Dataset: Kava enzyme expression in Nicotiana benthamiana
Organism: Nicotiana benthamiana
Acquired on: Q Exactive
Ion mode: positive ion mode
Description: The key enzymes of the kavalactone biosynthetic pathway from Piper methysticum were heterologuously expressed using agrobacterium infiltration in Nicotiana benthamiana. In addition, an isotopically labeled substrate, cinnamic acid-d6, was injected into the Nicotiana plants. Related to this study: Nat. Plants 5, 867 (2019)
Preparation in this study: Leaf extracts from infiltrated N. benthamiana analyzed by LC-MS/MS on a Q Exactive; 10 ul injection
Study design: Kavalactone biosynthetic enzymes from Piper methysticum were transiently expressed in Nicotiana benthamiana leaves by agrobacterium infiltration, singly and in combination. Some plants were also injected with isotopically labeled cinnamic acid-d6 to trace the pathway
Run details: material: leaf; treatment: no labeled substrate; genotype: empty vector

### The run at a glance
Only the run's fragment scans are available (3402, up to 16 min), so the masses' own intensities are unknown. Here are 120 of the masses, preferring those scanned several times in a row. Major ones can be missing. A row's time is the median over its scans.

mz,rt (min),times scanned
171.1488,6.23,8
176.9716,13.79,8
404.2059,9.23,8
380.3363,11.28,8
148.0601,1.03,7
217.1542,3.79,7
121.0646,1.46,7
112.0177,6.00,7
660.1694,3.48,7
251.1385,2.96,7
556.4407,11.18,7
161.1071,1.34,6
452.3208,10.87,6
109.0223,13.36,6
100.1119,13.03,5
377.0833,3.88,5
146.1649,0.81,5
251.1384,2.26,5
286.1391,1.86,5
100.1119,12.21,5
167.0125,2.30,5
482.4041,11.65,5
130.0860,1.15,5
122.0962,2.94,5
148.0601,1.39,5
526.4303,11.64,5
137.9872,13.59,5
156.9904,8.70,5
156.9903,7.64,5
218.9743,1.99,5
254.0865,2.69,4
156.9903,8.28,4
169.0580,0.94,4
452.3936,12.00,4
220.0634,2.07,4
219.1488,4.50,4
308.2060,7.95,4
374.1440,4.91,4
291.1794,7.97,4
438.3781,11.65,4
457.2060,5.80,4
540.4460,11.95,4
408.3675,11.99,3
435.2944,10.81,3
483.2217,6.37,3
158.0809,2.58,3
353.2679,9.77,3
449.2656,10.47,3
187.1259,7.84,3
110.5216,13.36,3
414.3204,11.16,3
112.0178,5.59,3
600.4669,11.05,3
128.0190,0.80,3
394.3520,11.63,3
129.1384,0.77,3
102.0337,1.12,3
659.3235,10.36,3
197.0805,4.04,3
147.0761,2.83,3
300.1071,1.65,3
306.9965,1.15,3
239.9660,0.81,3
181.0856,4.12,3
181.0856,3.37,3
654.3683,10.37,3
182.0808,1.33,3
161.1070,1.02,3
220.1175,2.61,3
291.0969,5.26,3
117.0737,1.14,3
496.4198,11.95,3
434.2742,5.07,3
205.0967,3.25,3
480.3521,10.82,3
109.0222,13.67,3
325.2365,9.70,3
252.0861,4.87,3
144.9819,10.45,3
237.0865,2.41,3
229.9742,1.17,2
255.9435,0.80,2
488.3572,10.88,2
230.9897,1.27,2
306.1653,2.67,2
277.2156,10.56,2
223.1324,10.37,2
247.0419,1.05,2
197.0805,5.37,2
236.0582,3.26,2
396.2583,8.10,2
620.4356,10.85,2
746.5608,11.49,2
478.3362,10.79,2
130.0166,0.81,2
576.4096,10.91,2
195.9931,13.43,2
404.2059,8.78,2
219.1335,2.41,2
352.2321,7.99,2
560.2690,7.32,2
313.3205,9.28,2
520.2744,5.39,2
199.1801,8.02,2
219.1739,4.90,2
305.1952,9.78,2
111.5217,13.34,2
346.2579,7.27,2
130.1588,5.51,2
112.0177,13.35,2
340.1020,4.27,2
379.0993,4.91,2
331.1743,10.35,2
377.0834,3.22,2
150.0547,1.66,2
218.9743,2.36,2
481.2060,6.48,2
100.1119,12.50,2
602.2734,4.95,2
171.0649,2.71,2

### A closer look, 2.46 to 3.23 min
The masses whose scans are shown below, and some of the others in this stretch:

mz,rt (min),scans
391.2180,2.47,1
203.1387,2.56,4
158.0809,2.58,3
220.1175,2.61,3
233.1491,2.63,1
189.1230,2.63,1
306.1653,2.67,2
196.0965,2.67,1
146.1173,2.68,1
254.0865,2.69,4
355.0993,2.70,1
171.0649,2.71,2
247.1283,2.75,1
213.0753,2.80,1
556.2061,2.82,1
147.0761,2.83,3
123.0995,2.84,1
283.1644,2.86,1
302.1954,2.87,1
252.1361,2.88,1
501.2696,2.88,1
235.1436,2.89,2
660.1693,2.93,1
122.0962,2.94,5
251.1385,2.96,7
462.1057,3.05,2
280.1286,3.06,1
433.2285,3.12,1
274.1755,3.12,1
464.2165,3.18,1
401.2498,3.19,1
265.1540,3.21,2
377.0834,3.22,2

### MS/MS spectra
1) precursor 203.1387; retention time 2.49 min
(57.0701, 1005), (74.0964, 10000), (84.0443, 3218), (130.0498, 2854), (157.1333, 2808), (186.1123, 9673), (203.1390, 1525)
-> Ion C9H19N2O3+, likely [M+H]+ of C9H18N2O3; structure open. (p = 0.99). Likely class: Carboxylic acids and derivatives.
Assigned peaks: m/z 203.1390 C9H19N2O3+ precursor | m/z 186.1123 C9H16NO3+ (loss of NH3) | m/z 157.1333 C8H17N2O+ (loss of CH2O2) | m/z 130.0498 C5H8NO3+ (loss of C4H11N) | m/z 84.0443 C4H6NO+ (loss of C5H13NO2) | m/z 74.0964 C4H12N+ (loss of C5H7NO3) | m/z 57.0701 C4H9+ (loss of C5H10N2O3)
Ranked candidates for C9H18N2O3 [M+H]+: 2-amino-5-(butylamino)-5-oxopentanoic acid, CCCCNC(=O)CCC(N)C(=O)O (0.05) | 2-amino-5-(2-methylpropylamino)-5-oxopentanoic acid, CC(C)CNC(=O)CCC(N)C(=O)O (in silico) (0.05) | other (0.90)

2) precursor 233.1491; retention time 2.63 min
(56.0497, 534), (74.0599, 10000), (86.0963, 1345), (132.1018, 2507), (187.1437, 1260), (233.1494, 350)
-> Ion C10H21N2O4+, likely [M+H]+ of C10H20N2O4; structure open. (p = 0.99). Likely class: Carboxylic acids and derivatives.
Assigned peaks: m/z 233.1494 C10H21N2O4+ precursor | m/z 187.1437 C9H19N2O2+ (loss of CH2O2) | m/z 132.1018 C6H14NO2+ (loss of C4H7NO2) | m/z 86.0963 C5H12N+ (loss of C5H9NO4) | m/z 74.0599 C3H8NO+ (loss of C7H13NO3) | m/z 56.0497 C3H6N+ (loss of C7H15NO4)

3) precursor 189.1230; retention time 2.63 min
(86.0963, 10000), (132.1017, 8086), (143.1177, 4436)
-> Ion C8H17N2O3+, likely [M+H]+ of C8H16N2O3; structure open. (p = 0.98). Likely class: Carboxylic acids and derivatives.
Assigned peaks: m/z 143.1177 C7H15N2O+ (loss of CH2O2) | m/z 132.1017 C6H14NO2+ (loss of C2H3NO) | m/z 86.0963 C5H12N+ (loss of C3H5NO3)
Ranked candidates for C8H16N2O3 [M+H]+: Gly-Ile, CCC(C)C(NC(=O)CN)C(=O)O (0.16) | Gly-Leu, CC(C)CC(NC(=O)CN)C(=O)O (0.12) | other (0.72)

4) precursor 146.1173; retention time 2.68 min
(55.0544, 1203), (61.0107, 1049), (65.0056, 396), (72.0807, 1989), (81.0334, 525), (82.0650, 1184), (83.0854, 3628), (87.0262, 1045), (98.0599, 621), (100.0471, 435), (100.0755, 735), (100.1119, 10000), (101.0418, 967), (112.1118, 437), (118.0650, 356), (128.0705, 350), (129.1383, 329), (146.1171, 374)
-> Composition C7H16NO2+; not identified further. (p = 1.00). Likely class: Carboxylic acids and derivatives.
Assigned peaks: m/z 146.1171 C7H16NO2+ precursor | m/z 100.1119 C6H14N+ (loss of CH2O2) | m/z 100.0755 C5H10NO+ (loss of C2H6O) | m/z 98.0599 C5H8NO+ | m/z 83.0854 C6H11+ (loss of CH5NO2) | m/z 82.0650 C5H8N+ | m/z 72.0807 C4H10N+ (loss of C3H6O2) | m/z 55.0544 C4H7+ (loss of C3H9NO2)

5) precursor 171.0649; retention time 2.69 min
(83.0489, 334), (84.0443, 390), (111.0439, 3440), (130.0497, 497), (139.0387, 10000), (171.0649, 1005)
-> Ion C8H11O4+, likely [M+H]+ of C8H10O4; structure open. (p = 0.93).
Assigned peaks: m/z 171.0649 C8H11O4+ precursor | m/z 139.0387 C7H7O3+ (loss of CH4O) | m/z 111.0439 C6H7O2+ (loss of C2H4O2)

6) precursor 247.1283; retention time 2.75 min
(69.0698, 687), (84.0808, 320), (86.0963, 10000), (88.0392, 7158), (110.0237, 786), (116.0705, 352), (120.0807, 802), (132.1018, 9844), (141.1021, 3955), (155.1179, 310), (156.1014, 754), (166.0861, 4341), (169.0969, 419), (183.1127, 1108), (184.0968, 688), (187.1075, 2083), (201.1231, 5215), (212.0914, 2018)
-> [M+H]+, C10H18N2O5, CC(C)CC(NC(=O)C(N)CC(=O)O)C(=O)O, aspartylleucine [level 2] Regioisomers cannot be ruled out by MS2. (Organic acids and derivatives > Carboxylic acids and derivatives).
Assigned peaks: m/z 212.0914 C10H14NO4+ (loss of H2O + NH3) | m/z 201.1231 C9H17N2O3+ (loss of CH2O2) | m/z 187.1075 C8H15N2O3+ (loss of C2H4O2) | m/z 184.0968 C9H14NO3+ (loss of CH5NO2) | m/z 183.1127 C9H15N2O2+ (loss of CH2O2 + H2O) | m/z 169.0969 C8H13N2O2+ (loss of C2H6O3) | m/z 166.0861 C9H12NO2+ | m/z 156.1014 C8H14NO2+ (loss of C2H5NO3) | m/z 155.1179 C8H15N2O+ (loss of C2H4O4) | m/z 141.1021 C7H13N2O+ (loss of C3H6O4) | m/z 132.1018 C6H14NO2+ (loss of C4H5NO3) | m/z 120.0807 C8H10N+ | m/z 116.0705 C5H10NO2+ (loss of C5H9NO3) | m/z 110.0237 C5H4NO2+ | m/z 88.0392 C3H6NO2+ (loss of C7H13NO3) | m/z 86.0963 C5H12N+ (loss of C5H7NO5) | m/z 84.0808 C5H10N+ (loss of C5H9NO5) | m/z 69.0698 C5H9+ (loss of C5H10N2O5)

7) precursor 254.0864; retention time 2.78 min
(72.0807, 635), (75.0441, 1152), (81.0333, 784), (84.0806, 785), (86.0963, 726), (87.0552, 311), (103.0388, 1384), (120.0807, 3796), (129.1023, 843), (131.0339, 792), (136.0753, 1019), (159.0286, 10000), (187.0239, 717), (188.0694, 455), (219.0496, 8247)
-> Ion C8H16NO8+, likely [M+NH4]+ of C8H12O8; structure open. (p = 0.95).
Assigned peaks: m/z 219.0496 C8H11O7+ (loss of H2O + NH3) | m/z 187.0239 C7H7O6+ | m/z 159.0286 C6H7O5+ | m/z 131.0339 C5H7O4+ (loss of C3H9NO4) | m/z 103.0388 C4H7O3+ (loss of C4H9NO5) | m/z 81.0333 C5H5O+ | m/z 75.0441 C3H7O2+ (loss of C5H9NO6)
Ranked candidates for C8H12O8 [M+NH4]+: COC(=O)C(O)C(O)(C(=O)OC)C(=O)OC (in silico) (0.13) | COC(=O)C(O)C(O)(CC(=O)O)C(=O)OC (0.09) | other (0.78)

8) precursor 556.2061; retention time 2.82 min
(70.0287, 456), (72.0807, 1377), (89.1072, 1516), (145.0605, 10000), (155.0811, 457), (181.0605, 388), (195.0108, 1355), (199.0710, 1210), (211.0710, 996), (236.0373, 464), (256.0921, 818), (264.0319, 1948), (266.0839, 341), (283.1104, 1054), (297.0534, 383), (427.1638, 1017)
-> Ion C23H34N5O9S+, likely [M+H]+ of C23H33N5O9S; structure open. (p = 0.95). Likely class: Carboxylic acids and derivatives.
Assigned peaks: m/z 427.1638 C18H27N4O6S+ (loss of C5H7NO3) | m/z 283.1104 C13H19N2O3S+ | m/z 264.0319 C12H10NO4S+ | m/z 256.0921 C10H14N3O5+ | m/z 236.0373 C11H10NO3S+ | m/z 211.0710 C9H11N2O4+ | m/z 199.0710 C8H11N2O4+ | m/z 195.0108 C9H7O3S+ | m/z 155.0811 C7H11N2O2+ | m/z 145.0605 C5H9N2O3+ | m/z 89.1072 C4H13N2+ | m/z 72.0807 C4H10N+ | m/z 70.0287 C3H4NO+

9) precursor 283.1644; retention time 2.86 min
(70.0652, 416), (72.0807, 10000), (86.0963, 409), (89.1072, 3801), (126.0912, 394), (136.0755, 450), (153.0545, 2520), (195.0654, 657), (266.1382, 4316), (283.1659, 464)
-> Ion C14H23N2O4+, likely [M+H]+ of C14H22N2O4; structure open. (p = 0.99).
Assigned peaks: m/z 283.1659 C14H23N2O4+ precursor | m/z 266.1382 C14H20NO4+ (loss of NH3) | m/z 195.0654 C10H11O4+ (loss of C4H12N2) | m/z 153.0545 C8H9O3+ (loss of C6H14N2O) | m/z 136.0755 C8H10NO+ (loss of C6H13NO3) | m/z 89.1072 C4H13N2+ (loss of C10H10O4) | m/z 86.0963 C5H12N+ (loss of C9H11NO4) | m/z 72.0807 C4H10N+ | m/z 70.0652 C4H8N+

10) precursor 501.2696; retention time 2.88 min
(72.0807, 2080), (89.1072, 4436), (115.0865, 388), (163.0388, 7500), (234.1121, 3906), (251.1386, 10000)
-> Composition C26H37N4O6+; not identified further. (p = 0.97). Likely class: Cinnamic acids and derivatives.
Assigned peaks: m/z 251.1386 C13H19N2O3+ | m/z 234.1121 C13H16NO3+ | m/z 163.0388 C9H7O3+ | m/z 89.1072 C4H13N2+ | m/z 72.0807 C4H10N+

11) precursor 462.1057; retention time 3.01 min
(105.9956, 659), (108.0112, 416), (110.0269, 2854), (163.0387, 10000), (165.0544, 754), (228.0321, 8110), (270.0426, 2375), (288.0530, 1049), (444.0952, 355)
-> Composition C18H24NO11S+; not identified further. (p = 0.96).
Assigned peaks: m/z 288.0530 C11H14NO6S+ (loss of C7H10O5) | m/z 270.0426 C11H12NO5S+ (loss of C7H12O6) | m/z 228.0321 C9H10NO4S+ | m/z 165.0544 C9H9O3+ | m/z 163.0387 C9H7O3+ | m/z 110.0269 C2H8NO2S+ | m/z 108.0112 C2H6NO2S+ | m/z 105.9956 C2H4NO2S+

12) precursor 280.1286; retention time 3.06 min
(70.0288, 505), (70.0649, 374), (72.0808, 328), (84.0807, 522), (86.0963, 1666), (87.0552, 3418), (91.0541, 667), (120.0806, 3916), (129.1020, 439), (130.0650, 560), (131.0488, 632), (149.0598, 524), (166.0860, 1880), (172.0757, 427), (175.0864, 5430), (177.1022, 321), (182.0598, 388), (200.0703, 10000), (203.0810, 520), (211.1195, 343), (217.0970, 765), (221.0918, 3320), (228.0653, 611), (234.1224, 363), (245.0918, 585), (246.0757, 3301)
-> Neutral formula C13H17N3O4 ([M+H]+); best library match asparaginyl-phenylalanine, SMILES NC(=O)CC(N)C(=O)NC(Cc1ccccc1)C(=O)O.
Assigned peaks: m/z 245.0918 C13H13N2O3+ (loss of H2O + NH3) | m/z 221.0918 C11H13N2O3+ (*C(N)C(=O)NC(Cc1ccccc1)C(=O)O) | m/z 217.0970 C12H13N2O2+ (loss of CH5NO2) | m/z 203.0810 C11H11N2O2+ (loss of C2H7NO2) | m/z 200.0703 C12H10NO2+ | m/z 182.0598 C12H8NO+ | m/z 177.1022 C10H13N2O+ (loss of C3H5NO3) | m/z 175.0864 C10H11N2O+ (loss of C3H7NO3) | m/z 172.0757 C11H10NO+ (loss of C2H8N2O3) | m/z 166.0860 C9H12NO2+ (*NC(Cc1ccccc1)C(=O)O) | m/z 149.0598 C9H9O2+ (*C(Cc1ccccc1)C(=O)O) | m/z 131.0488 C9H7O+ (loss of C4H11N3O3) | m/z 130.0650 C9H8N+ (loss of C4H10N2O4) | m/z 120.0806 C8H10N+ phenylalanine immonium | m/z 91.0541 C7H7+ benzyl/tropylium | m/z 87.0552 C3H7N2O+ (loss of C10H11NO3) | m/z 86.0963 C5H12N+ (loss of C8H6N2O4) | m/z 84.0807 C5H10N+ (loss of C8H8N2O4) | m/z 72.0808 C4H10N+ | m/z 70.0649 C4H8N+ | m/z 70.0288 C3H4NO+

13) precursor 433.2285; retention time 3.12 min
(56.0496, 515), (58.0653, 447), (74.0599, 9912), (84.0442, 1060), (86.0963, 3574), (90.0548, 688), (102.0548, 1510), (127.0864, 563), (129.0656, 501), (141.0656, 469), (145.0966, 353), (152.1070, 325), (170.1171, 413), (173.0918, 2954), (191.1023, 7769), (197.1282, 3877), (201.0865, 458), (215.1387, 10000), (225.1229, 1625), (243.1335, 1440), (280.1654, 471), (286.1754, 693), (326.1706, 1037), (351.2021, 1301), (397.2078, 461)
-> Ion C18H33N4O8+, likely [M+H]+ of C18H32N4O8; structure open. (p = 0.99).
Assigned peaks: m/z 397.2078 C18H29N4O6+ (loss of 2 H2O) | m/z 351.2021 C17H27N4O4+ | m/z 326.1706 C15H24N3O5+ (loss of C3H9NO3) | m/z 286.1754 C13H24N3O4+ (loss of C5H9NO4) | m/z 280.1654 C14H22N3O3+ (loss of C4H11NO5) | m/z 243.1335 C11H19N2O4+ (loss of C7H14N2O4) | m/z 225.1229 C11H17N2O3+ | m/z 215.1387 C10H19N2O3+ | m/z 201.0865 C8H13N2O4+ | m/z 197.1282 C10H17N2O2+ | m/z 191.1023 C7H15N2O4+ | m/z 173.0918 C7H13N2O3+ | m/z 170.1171 C9H16NO2+ | m/z 141.0656 C6H9N2O2+ | m/z 129.0656 C5H9N2O2+ | m/z 127.0864 C6H11N2O+ | m/z 102.0548 C4H8NO2+ | m/z 90.0548 C3H8NO2+ | m/z 86.0963 C5H12N+ | m/z 84.0442 C4H6NO+ | m/z 74.0599 C3H8NO+ | m/z 58.0653 C3H8N+ | m/z 56.0496 C3H6N+

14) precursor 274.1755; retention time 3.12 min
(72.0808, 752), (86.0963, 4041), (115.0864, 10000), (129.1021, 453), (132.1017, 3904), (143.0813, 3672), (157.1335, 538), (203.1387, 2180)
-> Ion C12H24N3O4+, likely [M+H]+ of C12H23N3O4; structure open. (p = 1.00).
Assigned peaks: m/z 203.1387 C9H19N2O3+ (loss of C3H5NO) | m/z 157.1335 C8H17N2O+ (loss of C4H7NO3) | m/z 143.0813 C6H11N2O2+ (loss of C6H13NO2) | m/z 132.1017 C6H14NO2+ (loss of C6H10N2O2) | m/z 129.1021 C6H13N2O+ (loss of C6H11NO3) | m/z 115.0864 C5H11N2O+ (loss of C7H13NO3) | m/z 86.0963 C5H12N+ (loss of C7H12N2O4) | m/z 72.0808 C4H10N+
Ranked candidates for C12H23N3O4 [M+H]+: Ala-Ala-Leu, CC(C)CC(NC(=O)C(C)NC(=O)C(C)N)C(=O)O (0.19) | Ala-Ala-Ile, CCC(C)C(NC(=O)C(C)NC(=O)C(C)N)C(=O)O (0.14) | other (0.67)

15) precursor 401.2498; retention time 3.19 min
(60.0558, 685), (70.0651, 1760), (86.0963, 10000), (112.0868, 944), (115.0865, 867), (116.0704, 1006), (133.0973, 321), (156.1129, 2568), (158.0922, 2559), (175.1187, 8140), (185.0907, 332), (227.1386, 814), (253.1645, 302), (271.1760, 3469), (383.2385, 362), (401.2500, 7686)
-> Tentative composition C17H33N6O5+. (p = 0.57).
Assigned peaks: m/z 401.2500 C17H33N6O5+ precursor | m/z 271.1760 C12H23N4O3+ (loss of C5H10N2O2) | m/z 227.1386 C11H19N2O3+ (loss of C6H14N4O2) | m/z 175.1187 C6H15N4O2+ | m/z 158.0922 C6H12N3O2+ | m/z 156.1129 C7H14N3O+ | m/z 116.0704 C5H10NO2+ | m/z 115.0865 C5H11N2O+ | m/z 112.0868 C5H10N3+ | m/z 86.0963 C5H12N+ | m/z 70.0651 C4H8N+

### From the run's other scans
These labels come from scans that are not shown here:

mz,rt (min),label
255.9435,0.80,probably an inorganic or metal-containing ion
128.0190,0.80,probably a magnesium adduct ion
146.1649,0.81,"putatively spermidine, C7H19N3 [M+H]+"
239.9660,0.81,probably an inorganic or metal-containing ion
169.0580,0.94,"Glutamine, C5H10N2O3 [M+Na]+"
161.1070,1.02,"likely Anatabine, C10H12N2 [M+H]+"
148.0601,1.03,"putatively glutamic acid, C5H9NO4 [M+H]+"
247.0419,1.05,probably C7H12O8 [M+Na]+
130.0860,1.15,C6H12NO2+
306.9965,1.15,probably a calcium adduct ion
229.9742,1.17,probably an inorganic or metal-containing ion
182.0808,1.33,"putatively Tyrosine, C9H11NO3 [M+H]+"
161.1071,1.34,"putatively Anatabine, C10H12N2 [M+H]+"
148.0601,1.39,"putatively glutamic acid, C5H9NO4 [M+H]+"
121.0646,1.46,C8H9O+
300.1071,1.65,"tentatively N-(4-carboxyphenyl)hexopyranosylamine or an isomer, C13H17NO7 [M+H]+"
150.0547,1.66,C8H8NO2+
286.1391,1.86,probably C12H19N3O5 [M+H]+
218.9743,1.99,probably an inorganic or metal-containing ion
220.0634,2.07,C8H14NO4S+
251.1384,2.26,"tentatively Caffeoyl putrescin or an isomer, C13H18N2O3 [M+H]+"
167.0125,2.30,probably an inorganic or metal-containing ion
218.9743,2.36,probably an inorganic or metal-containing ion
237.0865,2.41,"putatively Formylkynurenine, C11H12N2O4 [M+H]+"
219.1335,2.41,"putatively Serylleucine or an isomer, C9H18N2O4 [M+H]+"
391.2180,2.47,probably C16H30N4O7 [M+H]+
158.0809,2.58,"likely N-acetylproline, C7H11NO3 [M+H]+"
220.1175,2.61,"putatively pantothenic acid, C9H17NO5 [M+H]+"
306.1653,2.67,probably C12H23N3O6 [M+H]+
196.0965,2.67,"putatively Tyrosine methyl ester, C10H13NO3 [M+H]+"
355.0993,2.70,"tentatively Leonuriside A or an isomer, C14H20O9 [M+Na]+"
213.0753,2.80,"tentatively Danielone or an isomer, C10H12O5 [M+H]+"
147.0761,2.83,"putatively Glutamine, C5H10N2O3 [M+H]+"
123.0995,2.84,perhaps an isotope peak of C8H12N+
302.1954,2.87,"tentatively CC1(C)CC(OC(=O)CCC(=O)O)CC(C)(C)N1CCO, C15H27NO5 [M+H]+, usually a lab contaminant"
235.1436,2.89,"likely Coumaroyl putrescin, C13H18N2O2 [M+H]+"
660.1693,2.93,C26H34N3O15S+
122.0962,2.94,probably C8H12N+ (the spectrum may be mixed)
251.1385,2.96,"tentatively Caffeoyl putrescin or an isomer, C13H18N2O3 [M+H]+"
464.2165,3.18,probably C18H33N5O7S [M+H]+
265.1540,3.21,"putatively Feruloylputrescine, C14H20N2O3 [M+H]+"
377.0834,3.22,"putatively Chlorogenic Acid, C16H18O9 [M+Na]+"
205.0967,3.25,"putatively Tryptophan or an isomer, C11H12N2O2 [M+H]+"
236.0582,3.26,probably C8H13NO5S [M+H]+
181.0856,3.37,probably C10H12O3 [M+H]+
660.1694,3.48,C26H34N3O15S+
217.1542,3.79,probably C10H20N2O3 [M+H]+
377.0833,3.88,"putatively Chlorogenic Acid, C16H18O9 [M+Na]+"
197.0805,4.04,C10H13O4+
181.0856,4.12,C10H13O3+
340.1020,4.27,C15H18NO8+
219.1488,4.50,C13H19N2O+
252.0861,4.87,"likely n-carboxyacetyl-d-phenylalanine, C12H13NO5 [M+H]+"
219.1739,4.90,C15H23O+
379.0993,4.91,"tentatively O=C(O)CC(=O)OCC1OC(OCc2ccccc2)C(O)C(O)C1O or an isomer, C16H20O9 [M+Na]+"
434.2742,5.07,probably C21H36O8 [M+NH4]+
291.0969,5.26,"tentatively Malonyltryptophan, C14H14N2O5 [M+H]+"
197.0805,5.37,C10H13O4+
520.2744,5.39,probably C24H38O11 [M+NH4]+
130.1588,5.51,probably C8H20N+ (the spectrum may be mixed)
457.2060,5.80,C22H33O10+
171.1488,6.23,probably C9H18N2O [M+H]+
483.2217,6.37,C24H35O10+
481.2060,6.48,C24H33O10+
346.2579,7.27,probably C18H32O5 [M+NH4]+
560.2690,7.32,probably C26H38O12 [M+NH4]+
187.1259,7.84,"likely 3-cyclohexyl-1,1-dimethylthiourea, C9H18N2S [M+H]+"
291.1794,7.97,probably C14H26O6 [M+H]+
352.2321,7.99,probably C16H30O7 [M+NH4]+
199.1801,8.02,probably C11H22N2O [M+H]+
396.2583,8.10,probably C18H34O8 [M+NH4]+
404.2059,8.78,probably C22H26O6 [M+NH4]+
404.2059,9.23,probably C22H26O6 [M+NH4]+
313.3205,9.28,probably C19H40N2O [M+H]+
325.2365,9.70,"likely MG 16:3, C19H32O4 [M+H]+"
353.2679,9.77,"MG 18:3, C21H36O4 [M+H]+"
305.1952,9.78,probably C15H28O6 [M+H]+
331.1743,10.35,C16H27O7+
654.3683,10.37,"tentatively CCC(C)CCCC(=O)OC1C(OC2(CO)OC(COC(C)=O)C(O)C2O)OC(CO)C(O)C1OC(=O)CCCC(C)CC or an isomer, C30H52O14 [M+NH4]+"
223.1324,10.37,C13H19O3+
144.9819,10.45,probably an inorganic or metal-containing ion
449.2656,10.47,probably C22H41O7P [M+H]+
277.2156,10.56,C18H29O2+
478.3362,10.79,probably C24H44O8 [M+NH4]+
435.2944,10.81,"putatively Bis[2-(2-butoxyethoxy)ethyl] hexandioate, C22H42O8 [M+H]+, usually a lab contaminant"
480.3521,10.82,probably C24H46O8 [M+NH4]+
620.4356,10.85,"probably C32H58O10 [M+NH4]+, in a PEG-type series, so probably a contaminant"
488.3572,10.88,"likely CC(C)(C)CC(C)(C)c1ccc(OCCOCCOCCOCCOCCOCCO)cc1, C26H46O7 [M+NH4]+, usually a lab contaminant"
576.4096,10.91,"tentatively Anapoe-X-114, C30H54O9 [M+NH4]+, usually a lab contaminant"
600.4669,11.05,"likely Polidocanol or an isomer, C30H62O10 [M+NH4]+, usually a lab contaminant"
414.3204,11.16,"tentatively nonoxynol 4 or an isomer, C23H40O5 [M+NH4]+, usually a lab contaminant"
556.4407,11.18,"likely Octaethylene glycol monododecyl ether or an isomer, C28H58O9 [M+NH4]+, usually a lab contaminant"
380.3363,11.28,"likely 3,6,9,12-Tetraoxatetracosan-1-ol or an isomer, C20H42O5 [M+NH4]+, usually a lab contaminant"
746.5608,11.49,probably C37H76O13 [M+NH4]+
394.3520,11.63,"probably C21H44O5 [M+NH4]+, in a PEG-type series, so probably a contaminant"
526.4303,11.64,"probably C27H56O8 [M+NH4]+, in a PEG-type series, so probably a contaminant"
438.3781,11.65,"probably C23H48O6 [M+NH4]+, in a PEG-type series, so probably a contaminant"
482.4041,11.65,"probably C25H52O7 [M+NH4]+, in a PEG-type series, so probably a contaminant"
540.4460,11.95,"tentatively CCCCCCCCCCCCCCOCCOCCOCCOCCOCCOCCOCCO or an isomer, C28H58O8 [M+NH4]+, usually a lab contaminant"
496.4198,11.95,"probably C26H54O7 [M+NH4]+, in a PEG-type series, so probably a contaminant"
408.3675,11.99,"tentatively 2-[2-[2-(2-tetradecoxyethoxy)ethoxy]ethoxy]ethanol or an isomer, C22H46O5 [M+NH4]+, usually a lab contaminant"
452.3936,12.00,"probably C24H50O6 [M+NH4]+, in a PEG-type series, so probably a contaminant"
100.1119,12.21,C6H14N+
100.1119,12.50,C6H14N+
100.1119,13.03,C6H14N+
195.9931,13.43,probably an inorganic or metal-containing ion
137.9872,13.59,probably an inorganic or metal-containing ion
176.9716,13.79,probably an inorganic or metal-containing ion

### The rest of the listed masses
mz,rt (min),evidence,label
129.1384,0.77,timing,probably [M+H-NH3]+ of the molecule that gives 146.1649 (putatively spermidine)
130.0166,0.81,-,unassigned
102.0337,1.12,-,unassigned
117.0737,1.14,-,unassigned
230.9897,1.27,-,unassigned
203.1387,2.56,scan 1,probably C9H18N2O3 [M+H]+
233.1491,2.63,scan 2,probably C10H20N2O4 [M+H]+
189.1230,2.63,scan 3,probably C8H16N2O3 [M+H]+
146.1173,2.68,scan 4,C7H16NO2+
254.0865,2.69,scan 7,probably C8H12O8 [M+NH4]+
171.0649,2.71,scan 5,probably C8H10O4 [M+H]+
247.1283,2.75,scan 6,"putatively aspartylleucine or an isomer, C10H18N2O5 [M+H]+"
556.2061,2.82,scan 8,probably C23H33N5O9S [M+H]+
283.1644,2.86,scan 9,probably C14H22N2O4 [M+H]+
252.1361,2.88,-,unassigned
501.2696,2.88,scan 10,C26H37N4O6+
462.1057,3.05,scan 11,C18H24NO11S+
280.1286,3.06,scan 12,"putatively asparaginyl-phenylalanine, C13H17N3O4 [M+H]+"
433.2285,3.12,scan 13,probably C18H32N4O8 [M+H]+
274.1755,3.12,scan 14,probably C12H23N3O4 [M+H]+
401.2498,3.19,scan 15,tentatively C17H33N6O5+
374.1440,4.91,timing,probably [M+NH4]+ of the molecule that gives 379.0993 (tentatively O=C(O)CC(=O)OCC1OC(OCc2ccccc2)C(O)C(O)C1O or an isomer)
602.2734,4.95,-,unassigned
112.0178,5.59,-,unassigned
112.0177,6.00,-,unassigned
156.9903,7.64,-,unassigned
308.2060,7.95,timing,probably [M+NH4]+ of the molecule that gives 291.1794 (C14H26O6)
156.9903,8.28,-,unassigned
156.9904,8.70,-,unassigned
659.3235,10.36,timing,probably [M+Na]+ of the molecule that gives 654.3683 (C30H52O14)
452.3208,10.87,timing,"probably [M+NH4]+ of the molecule that gives 435.2944 (putatively Bis[2-(2-butoxyethoxy)ethyl] hexandioate), usually a lab contaminant"
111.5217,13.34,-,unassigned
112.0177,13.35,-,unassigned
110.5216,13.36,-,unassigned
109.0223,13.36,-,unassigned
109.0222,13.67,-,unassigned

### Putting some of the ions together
- At 0.81 min, 2 masses probably come from one molecule, putatively spermidine (C7H19N3): 146.1649 [M+H]+ and 129.1384 [M+H-NH3]+.
- At 4.91 min, 2 masses probably come from one molecule, tentatively O=C(O)CC(=O)OCC1OC(OCc2ccccc2)C(O)C(O)C1O or an isomer (C16H20O9): 379.0993 [M+Na]+ and 374.1440 [M+NH4]+.
- At 7.97 min, 2 masses probably come from one molecule, C14H26O6: 291.1794 [M+H]+ and 308.2060 [M+NH4]+.
- At 10.37 min, 2 masses probably come from one molecule, tentatively CCC(C)CCCC(=O)OC1C(OC2(CO)OC(COC(C)=O)C(O)C2O)OC(CO)C(O)C1OC(=O)CCCC(C)CC or an isomer (C30H52O14): 654.3683 [M+NH4]+ and 659.3235 [M+Na]+.
- At 10.81 min, 2 masses probably come from one molecule, putatively Bis[2-(2-butoxyethoxy)ethyl] hexandioate (C22H42O8), usually a lab contaminant: 435.2944 [M+H]+ and 452.3208 [M+NH4]+.